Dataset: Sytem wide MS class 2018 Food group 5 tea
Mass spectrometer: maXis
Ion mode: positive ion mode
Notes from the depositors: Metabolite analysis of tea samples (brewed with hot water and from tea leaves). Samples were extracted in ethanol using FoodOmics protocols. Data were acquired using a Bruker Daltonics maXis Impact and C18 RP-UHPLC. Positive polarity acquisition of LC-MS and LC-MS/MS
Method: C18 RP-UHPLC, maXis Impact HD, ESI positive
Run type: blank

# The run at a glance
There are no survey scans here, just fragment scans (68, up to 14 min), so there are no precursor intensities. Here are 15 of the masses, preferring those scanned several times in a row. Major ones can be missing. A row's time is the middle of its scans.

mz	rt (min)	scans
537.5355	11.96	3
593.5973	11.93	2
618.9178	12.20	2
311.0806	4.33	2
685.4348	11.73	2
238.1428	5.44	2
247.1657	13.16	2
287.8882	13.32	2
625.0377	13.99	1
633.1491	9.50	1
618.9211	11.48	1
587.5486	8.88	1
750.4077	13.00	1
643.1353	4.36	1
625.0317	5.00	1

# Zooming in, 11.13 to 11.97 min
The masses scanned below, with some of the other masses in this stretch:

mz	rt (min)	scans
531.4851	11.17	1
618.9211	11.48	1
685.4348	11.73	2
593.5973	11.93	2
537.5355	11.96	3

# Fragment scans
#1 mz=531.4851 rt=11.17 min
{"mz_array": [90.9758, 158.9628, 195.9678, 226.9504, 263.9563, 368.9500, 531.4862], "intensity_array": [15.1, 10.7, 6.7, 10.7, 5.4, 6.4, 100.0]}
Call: Ion formula C32H64N2NaO2+; adduct and structure open. This ion alone may not settle the call.

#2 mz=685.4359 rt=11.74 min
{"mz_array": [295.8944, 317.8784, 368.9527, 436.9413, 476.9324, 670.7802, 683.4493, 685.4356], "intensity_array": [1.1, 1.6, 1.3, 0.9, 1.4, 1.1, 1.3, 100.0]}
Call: Ion formula C42H63NaO4P+; adduct and structure open. This ion alone may not settle the call.

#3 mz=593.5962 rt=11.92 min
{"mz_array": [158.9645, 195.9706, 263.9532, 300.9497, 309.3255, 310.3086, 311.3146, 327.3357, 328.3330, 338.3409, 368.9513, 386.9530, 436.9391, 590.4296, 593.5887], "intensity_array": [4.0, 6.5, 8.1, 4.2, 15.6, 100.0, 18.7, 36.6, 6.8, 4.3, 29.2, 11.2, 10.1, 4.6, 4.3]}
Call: Assigned ions: 338.3409 C22H44NO+, 327.3357 C20H43N2O+, 310.3086 C20H40NO+, 309.3255 C20H41N2+. [M+H]+ of C38H76N2O2; probably CCCCCCCCCCCCCCCCCC(=O)NCCNC(=O)CCCCCCCCCCCCCCCCC or a near isomer.

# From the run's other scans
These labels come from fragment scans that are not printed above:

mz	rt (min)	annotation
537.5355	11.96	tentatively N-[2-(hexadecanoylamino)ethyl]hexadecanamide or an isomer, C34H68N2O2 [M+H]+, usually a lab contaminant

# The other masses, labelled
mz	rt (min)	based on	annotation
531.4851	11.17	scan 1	probably C32H64N2NaO2+
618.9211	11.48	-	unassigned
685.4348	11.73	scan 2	probably C42H63NaO4P+
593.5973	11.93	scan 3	likely CCCCCCCCCCCCCCCCCC(=O)NCCNC(=O)CCCCCCCCCCCCCCCCC or an isomer, C38H76N2O2 [M+H]+, usually a lab contaminant